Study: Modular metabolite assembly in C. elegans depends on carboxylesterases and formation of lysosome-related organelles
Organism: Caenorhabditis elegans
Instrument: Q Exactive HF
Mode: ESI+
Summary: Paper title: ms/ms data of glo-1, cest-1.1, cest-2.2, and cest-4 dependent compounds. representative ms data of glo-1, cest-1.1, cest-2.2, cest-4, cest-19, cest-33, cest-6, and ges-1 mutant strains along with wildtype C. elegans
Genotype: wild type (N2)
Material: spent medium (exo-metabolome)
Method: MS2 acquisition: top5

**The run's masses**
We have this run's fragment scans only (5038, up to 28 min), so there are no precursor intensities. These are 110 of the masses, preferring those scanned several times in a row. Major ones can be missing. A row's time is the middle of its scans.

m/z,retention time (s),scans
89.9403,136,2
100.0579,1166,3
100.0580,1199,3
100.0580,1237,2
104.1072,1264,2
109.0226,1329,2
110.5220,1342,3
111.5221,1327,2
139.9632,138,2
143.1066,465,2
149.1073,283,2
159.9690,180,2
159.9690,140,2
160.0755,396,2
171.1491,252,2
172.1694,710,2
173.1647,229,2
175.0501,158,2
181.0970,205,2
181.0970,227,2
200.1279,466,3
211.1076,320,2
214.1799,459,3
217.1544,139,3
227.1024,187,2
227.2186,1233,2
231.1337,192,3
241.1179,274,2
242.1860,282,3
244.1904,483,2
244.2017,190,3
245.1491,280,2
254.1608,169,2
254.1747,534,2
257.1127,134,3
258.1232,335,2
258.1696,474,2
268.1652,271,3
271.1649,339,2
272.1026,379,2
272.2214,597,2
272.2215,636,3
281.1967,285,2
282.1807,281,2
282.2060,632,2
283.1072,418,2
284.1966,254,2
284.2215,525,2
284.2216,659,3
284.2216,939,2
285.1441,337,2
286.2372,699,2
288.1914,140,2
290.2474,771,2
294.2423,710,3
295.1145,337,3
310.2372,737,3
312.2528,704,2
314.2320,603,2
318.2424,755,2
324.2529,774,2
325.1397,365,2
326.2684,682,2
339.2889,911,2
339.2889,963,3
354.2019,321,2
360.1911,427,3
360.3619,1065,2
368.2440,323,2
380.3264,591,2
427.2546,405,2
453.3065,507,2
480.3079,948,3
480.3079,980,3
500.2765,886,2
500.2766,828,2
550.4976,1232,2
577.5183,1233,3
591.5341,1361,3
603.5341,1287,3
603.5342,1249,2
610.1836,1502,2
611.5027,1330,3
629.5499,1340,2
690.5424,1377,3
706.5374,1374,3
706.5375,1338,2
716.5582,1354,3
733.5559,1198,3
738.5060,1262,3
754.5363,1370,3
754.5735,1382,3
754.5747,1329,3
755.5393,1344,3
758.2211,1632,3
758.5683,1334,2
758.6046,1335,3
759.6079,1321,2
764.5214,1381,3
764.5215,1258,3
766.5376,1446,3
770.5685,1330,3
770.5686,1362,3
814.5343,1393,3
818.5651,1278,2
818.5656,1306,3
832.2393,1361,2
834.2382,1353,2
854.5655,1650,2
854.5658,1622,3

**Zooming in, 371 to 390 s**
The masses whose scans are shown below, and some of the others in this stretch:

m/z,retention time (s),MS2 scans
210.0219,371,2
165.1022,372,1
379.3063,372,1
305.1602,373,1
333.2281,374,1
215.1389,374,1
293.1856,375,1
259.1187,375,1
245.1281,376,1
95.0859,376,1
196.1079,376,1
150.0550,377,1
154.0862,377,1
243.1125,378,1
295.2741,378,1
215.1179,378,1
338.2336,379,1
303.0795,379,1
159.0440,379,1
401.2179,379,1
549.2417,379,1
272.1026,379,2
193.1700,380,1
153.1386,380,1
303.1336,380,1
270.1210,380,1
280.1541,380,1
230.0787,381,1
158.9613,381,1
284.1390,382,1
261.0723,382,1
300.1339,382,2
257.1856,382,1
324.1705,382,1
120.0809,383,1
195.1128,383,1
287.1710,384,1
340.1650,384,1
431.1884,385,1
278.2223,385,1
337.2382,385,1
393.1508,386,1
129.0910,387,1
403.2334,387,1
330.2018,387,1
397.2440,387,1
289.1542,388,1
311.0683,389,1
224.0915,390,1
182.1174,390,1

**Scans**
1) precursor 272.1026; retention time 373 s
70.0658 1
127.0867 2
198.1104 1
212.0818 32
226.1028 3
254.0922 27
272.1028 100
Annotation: C14H14N3O3+; most likely C14H13N3O3 as [M+H]+. No structure assigned. (p = 0.78).
Fragment ions:
70.0658 = C4H8N+
212.0818 = C12H10N3O+ (loss of C2H4O2)
254.0922 = C14H12N3O2+ (loss of H2O)
272.1028 = C14H14N3O3+ precursor
Candidates for C14H13N3O3 [M+H]+, with the chance of each:
3-[4-(pyridazine-4-carbonylamino)phenyl]propanoic acid, O=C(O)CCc1ccc(NC(=O)c2ccnnc2)cc1 (24%)
Cc1[nH]c2nc3ccccc3n2c(=O)c1CCC(=O)O (4%)
Cc1nc2c3ccccc3[nH]n2c(=O)c1CCC(=O)O (4%)
2-(4-acetamidoanilino)pyridine-3-carboxylic acid, CC(=O)Nc1ccc(Nc2ncccc2C(=O)O)cc1 (4%)
not listed (64%)

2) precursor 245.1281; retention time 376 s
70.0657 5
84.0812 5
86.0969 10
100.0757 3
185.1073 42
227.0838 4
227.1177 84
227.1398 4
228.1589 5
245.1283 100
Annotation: C14H17N2O2+; most likely C14H16N2O2 as [M+H]+. No structure assigned. (p = 0.97).
Fragment ions:
70.0657 = C4H8N+ (loss of C10H9NO2)
84.0812 = C5H10N+ (loss of C9H7NO2)
86.0969 = C5H12N+ (loss of C9H5NO2)
100.0757 = C5H10NO+ (loss of C9H7NO)
185.1073 = C12H13N2+ (loss of C2H4O2)
227.1177 = C14H15N2O+ (loss of H2O)
245.1283 = C14H17N2O2+ precursor
Candidates for C14H16N2O2 [M+H]+, with the chance of each:
3-[2-(2-phenylethyl)-1H-imidazol-5-yl]propanoic acid, O=C(O)CCc1cnc(CCc2ccccc2)[nH]1 (5%)
3-(4-benzyl-5-methyl-1H-imidazol-2-yl)propanoic acid, Cc1[nH]c(CCC(=O)O)nc1Cc1ccccc1 (5%)
not listed (90%)

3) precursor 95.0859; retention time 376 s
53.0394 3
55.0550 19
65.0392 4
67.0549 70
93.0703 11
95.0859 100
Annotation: Ion formula C7H11+; adduct and structure open. (p = 1.00).
Fragment ions:
53.0394 = C4H5+ (loss of C3H6)
55.0550 = C4H7+ (loss of C3H4)
65.0392 = C5H5+ (loss of C2H6)
67.0549 = C5H7+ (loss of C2H4)
95.0859 = C7H11+ precursor
Candidates for C7H12O [M+H-H2O]+, with the chance of each:
2E,4Z-Heptadien-1-ol, CCC=CC=CCO (13%)
not listed (87%)

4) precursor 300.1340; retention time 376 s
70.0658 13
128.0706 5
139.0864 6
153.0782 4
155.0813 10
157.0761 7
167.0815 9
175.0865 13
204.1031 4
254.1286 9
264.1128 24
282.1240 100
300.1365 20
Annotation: C16H18N3O3+; most likely C16H17N3O3 as [M+H]+. No structure assigned. (p = 0.93).
Fragment ions:
70.0658 = C4H8N+
128.0706 = C6H10NO2+ (loss of C10H8N2O)
139.0864 = C7H11N2O+ (loss of C9H7NO2)
155.0813 = C7H11N2O2+ (loss of C9H7NO)
157.0761 = C10H9N2+ (loss of C6H9NO3)
167.0815 = C8H11N2O2+ (loss of C8H7NO)
175.0865 = C10H11N2O+ (loss of C6H7NO2)
204.1031 = C12H14NO2+ (loss of C4H4N2O)
254.1286 = C15H16N3O+ (loss of CH2O2)
282.1240 = C16H16N3O2+ (loss of H2O)
300.1365 = C16H18N3O3+ precursor
Candidates for C16H17N3O3 [M+H]+, with the chance of each:
O=C1C2CC3(O)c4ccccc4NC3N2C(=O)C2CCCN12 (52%)
not listed (48%)

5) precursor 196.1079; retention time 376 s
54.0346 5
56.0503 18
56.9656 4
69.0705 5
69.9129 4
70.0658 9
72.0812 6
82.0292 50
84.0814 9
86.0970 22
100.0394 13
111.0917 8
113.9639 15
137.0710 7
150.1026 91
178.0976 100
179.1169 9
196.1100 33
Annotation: Ion formula C9H14N3O2+; adduct and structure open. (p = 0.97).
Fragment ions:
54.0346 = C3H4N+ (loss of C6H10N2O2)
56.0503 = C3H6N+ (loss of C6H8N2O2)
69.0705 = C5H9+ (loss of C4H5N3O2)
70.0658 = C4H8N+ (loss of C5H6N2O2)
72.0812 = C4H10N+ (loss of C5H4N2O2)
82.0292 = C4H4NO+ (loss of C5H10N2O)
84.0814 = C5H10N+ (loss of C4H4N2O2)
86.0970 = C5H12N+ (loss of C4H2N2O2)
100.0394 = C4H6NO2+ (loss of C5H8N2)
111.0917 = C6H11N2+ (loss of C3H3NO2)
137.0710 = C7H9N2O+ (loss of C2H5NO)
150.1026 = C8H12N3+ (loss of CH2O2)
178.0976 = C9H12N3O+ (loss of H2O)
196.1100 = C9H14N3O2+ precursor

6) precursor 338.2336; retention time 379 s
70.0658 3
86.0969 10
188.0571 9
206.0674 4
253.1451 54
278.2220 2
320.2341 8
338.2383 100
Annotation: Fragments with one fitting formula: 86.0969 C5H12N+. Possible markers: 86.0969 (leucine or isoleucine immonium).

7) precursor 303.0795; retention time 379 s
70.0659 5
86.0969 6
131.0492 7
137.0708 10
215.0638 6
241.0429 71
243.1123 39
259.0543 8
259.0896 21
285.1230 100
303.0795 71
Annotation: Losses from the precursor: CO2 to 259.0896. Fragments with one fitting formula: 86.0969 C5H12N+.

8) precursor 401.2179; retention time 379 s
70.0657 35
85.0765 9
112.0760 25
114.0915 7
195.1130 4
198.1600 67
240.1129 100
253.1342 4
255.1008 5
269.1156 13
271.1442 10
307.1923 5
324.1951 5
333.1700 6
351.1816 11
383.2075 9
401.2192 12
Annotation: Ion formula probably C21H29N4O4+. (p = 0.51).
Fragment ions:
70.0657 = C4H8N+
85.0765 = C4H9N2+
112.0760 = C6H10NO+
114.0915 = C6H12NO+
195.1130 = C10H15N2O2+
198.1600 = C10H20N3O+
240.1129 = C14H14N3O+ (loss of C7H15NO3)
253.1342 = C16H17N2O+ (loss of C5H12N2O3)
271.1442 = C16H19N2O2+ (loss of C5H10N2O2)
351.1816 = C20H23N4O2+
401.2192 = C21H29N4O4+ precursor

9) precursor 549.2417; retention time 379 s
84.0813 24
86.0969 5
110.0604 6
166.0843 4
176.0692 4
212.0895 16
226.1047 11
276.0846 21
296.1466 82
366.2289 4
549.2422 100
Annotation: Fragments with one fitting formula: 110.0604 C6H8NO+, 86.0969 C5H12N+, 84.0813 C5H10N+. Possible markers: 84.0813 (lysine or pipecolate immonium).

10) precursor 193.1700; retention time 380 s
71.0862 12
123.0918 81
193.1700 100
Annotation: C12H21N2+; most likely C12H20N2 as [M+H]+. No structure assigned. (p = 0.71).
Fragment ions:
71.0862 = C5H11+ (loss of C7H10N2)
123.0918 = C7H11N2+ (loss of C5H10)
193.1700 = C12H21N2+ precursor

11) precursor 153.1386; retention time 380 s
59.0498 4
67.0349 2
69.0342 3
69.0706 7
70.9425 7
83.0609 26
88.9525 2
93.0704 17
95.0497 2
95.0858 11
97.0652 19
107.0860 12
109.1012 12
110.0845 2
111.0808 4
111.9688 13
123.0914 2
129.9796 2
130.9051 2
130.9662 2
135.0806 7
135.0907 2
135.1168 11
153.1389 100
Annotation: Ion formula probably C9H17N2+. The call may need more than this one scan. (p = 0.65).
Fragment ions:
69.0706 = C5H9+ (loss of C4H8N2)
83.0609 = C4H7N2+ (loss of C5H10)
93.0704 = C7H9+ (loss of C2H8N2)
95.0858 = C7H11+ (loss of C2H6N2)
107.0860 = C8H11+ (loss of CH6N2)
109.1012 = C8H13+ (loss of CH4N2)
123.0914 = C7H11N2+ (loss of C2H6)
153.1389 = C9H17N2+ precursor

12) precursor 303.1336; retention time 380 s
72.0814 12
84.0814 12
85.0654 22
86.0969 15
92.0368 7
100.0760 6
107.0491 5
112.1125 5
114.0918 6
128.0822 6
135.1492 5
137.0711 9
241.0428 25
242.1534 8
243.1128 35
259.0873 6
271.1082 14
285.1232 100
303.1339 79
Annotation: Ion formula C16H19N2O4+; adduct and structure open.

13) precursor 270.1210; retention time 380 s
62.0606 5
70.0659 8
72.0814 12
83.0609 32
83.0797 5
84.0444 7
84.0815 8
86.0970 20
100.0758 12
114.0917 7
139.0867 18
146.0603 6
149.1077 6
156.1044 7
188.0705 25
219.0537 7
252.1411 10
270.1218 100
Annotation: Fragments with one fitting formula: 149.1077 C9H13N2+, 139.0867 C7H11N2O+, 114.0917 C6H12NO+, 100.0758 C5H10NO+, 86.0970 C5H12N+, 84.0815 C5H10N+, 84.0444 C4H6NO+, 83.0609 C4H7N2+, 72.0814 C4H10N+, 62.0606 C2H8NO+. Possible markers: 86.0970 (leucine or isoleucine immonium), 84.0815 (lysine or pipecolate immonium), 84.0444 (glutamate or glutamine fragment).

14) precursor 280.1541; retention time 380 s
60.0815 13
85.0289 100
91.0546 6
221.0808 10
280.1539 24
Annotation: [M]+ of Phenylacetyl-carnitine (C15H22NO4); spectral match. C[N+](C)(C)CC(CC(=O)O)OC(=O)Cc1ccccc1.
Fragment ions:
60.0815 = C3H10N+ protonated trimethylamine
85.0289 = C4H5O2+ acylcarnitine marker
91.0546 = C7H7+ benzyl/tropylium
221.0808 = C12H13O4+ (*CC(CC(=O)O)OC(=O)Cc1ccccc1)
280.1539 = C15H22NO4+ precursor

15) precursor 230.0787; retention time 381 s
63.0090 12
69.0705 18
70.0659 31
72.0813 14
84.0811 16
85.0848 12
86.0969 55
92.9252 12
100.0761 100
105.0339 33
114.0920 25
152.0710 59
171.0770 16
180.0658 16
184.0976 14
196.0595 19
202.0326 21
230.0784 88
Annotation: Fragments with one fitting formula: 171.0770 C7H11N2O3+, 152.0710 C8H10NO2+, 100.0761 C5H10NO+, 86.0969 C5H12N+, 84.0811 C5H10N+, 72.0813 C4H10N+, 69.0705 C5H9+. Possible markers: 86.0969 (leucine or isoleucine immonium), 84.0811 (lysine or pipecolate immonium).

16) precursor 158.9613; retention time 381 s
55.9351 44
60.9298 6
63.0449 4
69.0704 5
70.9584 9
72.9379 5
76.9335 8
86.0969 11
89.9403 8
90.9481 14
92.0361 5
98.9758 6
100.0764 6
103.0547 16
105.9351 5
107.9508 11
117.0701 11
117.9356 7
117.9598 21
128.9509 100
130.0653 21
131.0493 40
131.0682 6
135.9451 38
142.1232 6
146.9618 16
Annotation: Likely salt cluster ion. (p = 0.80)

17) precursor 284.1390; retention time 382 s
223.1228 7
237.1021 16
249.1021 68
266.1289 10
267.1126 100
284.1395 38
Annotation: C16H18N3O2+; most likely C16H17N3O2 as [M+H]+. No structure assigned. (p = 0.94).
Fragment ions:
223.1228 = C15H15N2+ (loss of CH3NO2)
237.1021 = C15H13N2O+ (loss of CH5NO)
249.1021 = C16H13N2O+ (loss of H2O + NH3)
266.1289 = C16H16N3O+ (loss of H2O)
267.1126 = C16H15N2O2+ (loss of NH3)
284.1395 = C16H18N3O2+ precursor

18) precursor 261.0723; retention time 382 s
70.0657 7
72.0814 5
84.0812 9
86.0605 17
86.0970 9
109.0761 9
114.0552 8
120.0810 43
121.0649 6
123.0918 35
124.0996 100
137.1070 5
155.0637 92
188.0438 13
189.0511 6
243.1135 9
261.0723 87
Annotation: Tentative formulas, best first: C10H17N2O2S2+, score 0.66. Under C10H17N2O2S2+: assigned product ions: 189.0511 C7H13N2S2+, 155.0637 C7H11N2S+, 137.1070 C8H13N2+, 123.0918 C7H11N2+, 121.0649 C8H9O+, 120.0810 C8H10N+, 114.0552 C5H8NO2+, 109.0761 C6H9N2+, 86.0970 C5H12N+, 86.0605 C4H8NO+, 84.0812 C5H10N+, 72.0814 C4H10N+, 70.0657 C4H8N+.

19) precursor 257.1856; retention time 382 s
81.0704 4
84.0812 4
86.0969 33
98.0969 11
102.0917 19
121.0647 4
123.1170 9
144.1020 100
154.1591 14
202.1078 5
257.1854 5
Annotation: C13H25N2O3+; most likely C13H24N2O3 as [M+H]+. No structure assigned. (p = 0.80).
Fragment ions:
81.0704 = C6H9+ (loss of C7H16N2O3)
84.0812 = C5H10N+ (loss of C8H15NO3)
86.0969 = C5H12N+ (loss of C8H13NO3)
98.0969 = C6H12N+ (loss of C7H13NO3)
102.0917 = C5H12NO+ (loss of C8H13NO2)
121.0647 = C8H9O+
123.1170 = C9H15+ (loss of C4H10N2O3)
144.1020 = C7H14NO2+ (loss of C6H11NO)
154.1591 = C10H20N+ (loss of C3H5NO3)
257.1854 = C13H25N2O3+ precursor
Candidates for C13H24N2O3 [M+H]+, with the chance of each:
1-(2-amino-4-methylpentanoyl)azepane-2-carboxylic acid, CC(C)CC(N)C(=O)N1CCCCCC1C(=O)O (10%)
not listed (90%)

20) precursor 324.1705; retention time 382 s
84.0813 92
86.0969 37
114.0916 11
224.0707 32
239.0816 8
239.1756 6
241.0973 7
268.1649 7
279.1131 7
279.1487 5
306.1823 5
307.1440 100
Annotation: C19H22N3O2+; most likely C19H21N3O2 as [M+H]+. No structure assigned. (p = 0.83).
Fragment ions:
84.0813 = C5H10N+
86.0969 = C5H12N+
114.0916 = C6H12NO+
224.0707 = C14H10NO2+ (loss of C5H12N2)
239.0816 = C14H11N2O2+ (loss of C5H11N)
241.0973 = C14H13N2O2+ (loss of C5H9N)
279.1131 = C17H15N2O2+ (loss of C2H7N)

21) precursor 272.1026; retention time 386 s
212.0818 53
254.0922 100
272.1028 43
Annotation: C14H14N3O3+; most likely C14H13N3O3 as [M+H]+. No structure assigned. (p = 0.93).
Fragment ions:
212.0818 = C12H10N3O+ (loss of C2H4O2)
254.0922 = C14H12N3O2+ (loss of H2O)
272.1028 = C14H14N3O3+ precursor

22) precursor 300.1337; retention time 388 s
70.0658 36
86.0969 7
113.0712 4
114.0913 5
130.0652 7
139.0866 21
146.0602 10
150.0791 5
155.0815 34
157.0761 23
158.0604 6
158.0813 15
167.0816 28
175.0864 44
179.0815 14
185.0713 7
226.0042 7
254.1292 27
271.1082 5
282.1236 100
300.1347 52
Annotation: [M+H]+ of C16H17N3O3; a weak lead is O=C1C2CC3(O)c4ccccc4NC3N2C(=O)C2CCCN12 or something close to it. (p = 0.52).
Fragment ions:
70.0658 = C4H8N+
86.0969 = C5H12N+
113.0712 = C5H9N2O+ (loss of C11H9NO2)
114.0913 = C6H12NO+ (loss of C10H6N2O2)
130.0652 = C9H8N+ (loss of C7H10N2O3)
139.0866 = C7H11N2O+ (loss of C9H7NO2)
146.0602 = C9H8NO+ (loss of C7H10N2O2)
155.0815 = C7H11N2O2+ (loss of C9H7NO)
157.0761 = C10H9N2+ (loss of C6H9NO3)
158.0604 = C10H8NO+ (loss of C6H10N2O2)
158.0813 = C7H12NO3+ (loss of C9H6N2)
167.0816 = C8H11N2O2+ (loss of C8H7NO)
175.0864 = C10H11N2O+ (loss of C6H7NO2)
179.0815 = C9H11N2O2+ (loss of C7H7NO)
185.0713 = C11H9N2O+ (loss of C5H9NO2)
254.1292 = C15H16N3O+ (loss of CH2O2)
271.1082 = C15H15N2O3+ (loss of CH3N)
282.1236 = C16H16N3O2+ (loss of H2O)
300.1347 = C16H18N3O3+ precursor

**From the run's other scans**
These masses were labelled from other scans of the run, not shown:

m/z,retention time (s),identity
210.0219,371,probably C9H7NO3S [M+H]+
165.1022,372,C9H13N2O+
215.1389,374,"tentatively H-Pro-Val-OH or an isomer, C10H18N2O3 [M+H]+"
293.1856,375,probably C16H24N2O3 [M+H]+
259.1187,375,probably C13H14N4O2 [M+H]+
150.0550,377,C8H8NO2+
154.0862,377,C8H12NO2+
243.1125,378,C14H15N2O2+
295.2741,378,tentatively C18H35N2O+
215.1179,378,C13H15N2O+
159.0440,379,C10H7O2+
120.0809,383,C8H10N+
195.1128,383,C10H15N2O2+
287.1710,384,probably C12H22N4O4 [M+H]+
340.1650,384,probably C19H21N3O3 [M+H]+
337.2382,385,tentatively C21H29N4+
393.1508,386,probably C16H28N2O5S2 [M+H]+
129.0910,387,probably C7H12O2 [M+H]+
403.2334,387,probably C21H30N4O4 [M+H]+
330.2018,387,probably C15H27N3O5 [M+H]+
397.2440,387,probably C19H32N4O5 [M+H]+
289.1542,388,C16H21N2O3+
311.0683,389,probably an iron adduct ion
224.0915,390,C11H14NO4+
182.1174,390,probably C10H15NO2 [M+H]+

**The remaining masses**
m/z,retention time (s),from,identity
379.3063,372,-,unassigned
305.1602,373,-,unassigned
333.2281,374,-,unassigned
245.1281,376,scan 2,probably C14H16N2O2 [M+H]+
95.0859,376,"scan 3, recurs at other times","C7H11+ (perhaps background, or a peak's tail)"
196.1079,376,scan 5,C9H14N3O2+
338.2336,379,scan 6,unassigned
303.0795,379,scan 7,unassigned
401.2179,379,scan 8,tentatively C21H29N4O4+
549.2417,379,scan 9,unassigned
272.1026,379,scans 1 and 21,probably C14H13N3O3 [M+H]+
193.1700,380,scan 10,probably C12H20N2 [M+H]+
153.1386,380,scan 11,tentatively C9H17N2+
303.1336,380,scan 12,probably C16H19N2O4+
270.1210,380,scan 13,unassigned
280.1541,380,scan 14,"putatively Phenylacetyl-carnitine, C15H22NO4 [M]+"
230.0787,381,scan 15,unassigned
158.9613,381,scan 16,probably a salt cluster ion
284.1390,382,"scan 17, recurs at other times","probably C16H17N3O2 [M+H]+ (perhaps background, or a peak's tail)"
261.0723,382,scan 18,unassigned
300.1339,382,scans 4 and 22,"tentatively O=C1C2CC3(O)c4ccccc4NC3N2C(=O)C2CCCN12 or an isomer, C16H17N3O3 [M+H]+"
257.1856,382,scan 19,probably C13H24N2O3 [M+H]+
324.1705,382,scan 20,probably C19H21N3O2 [M+H]+
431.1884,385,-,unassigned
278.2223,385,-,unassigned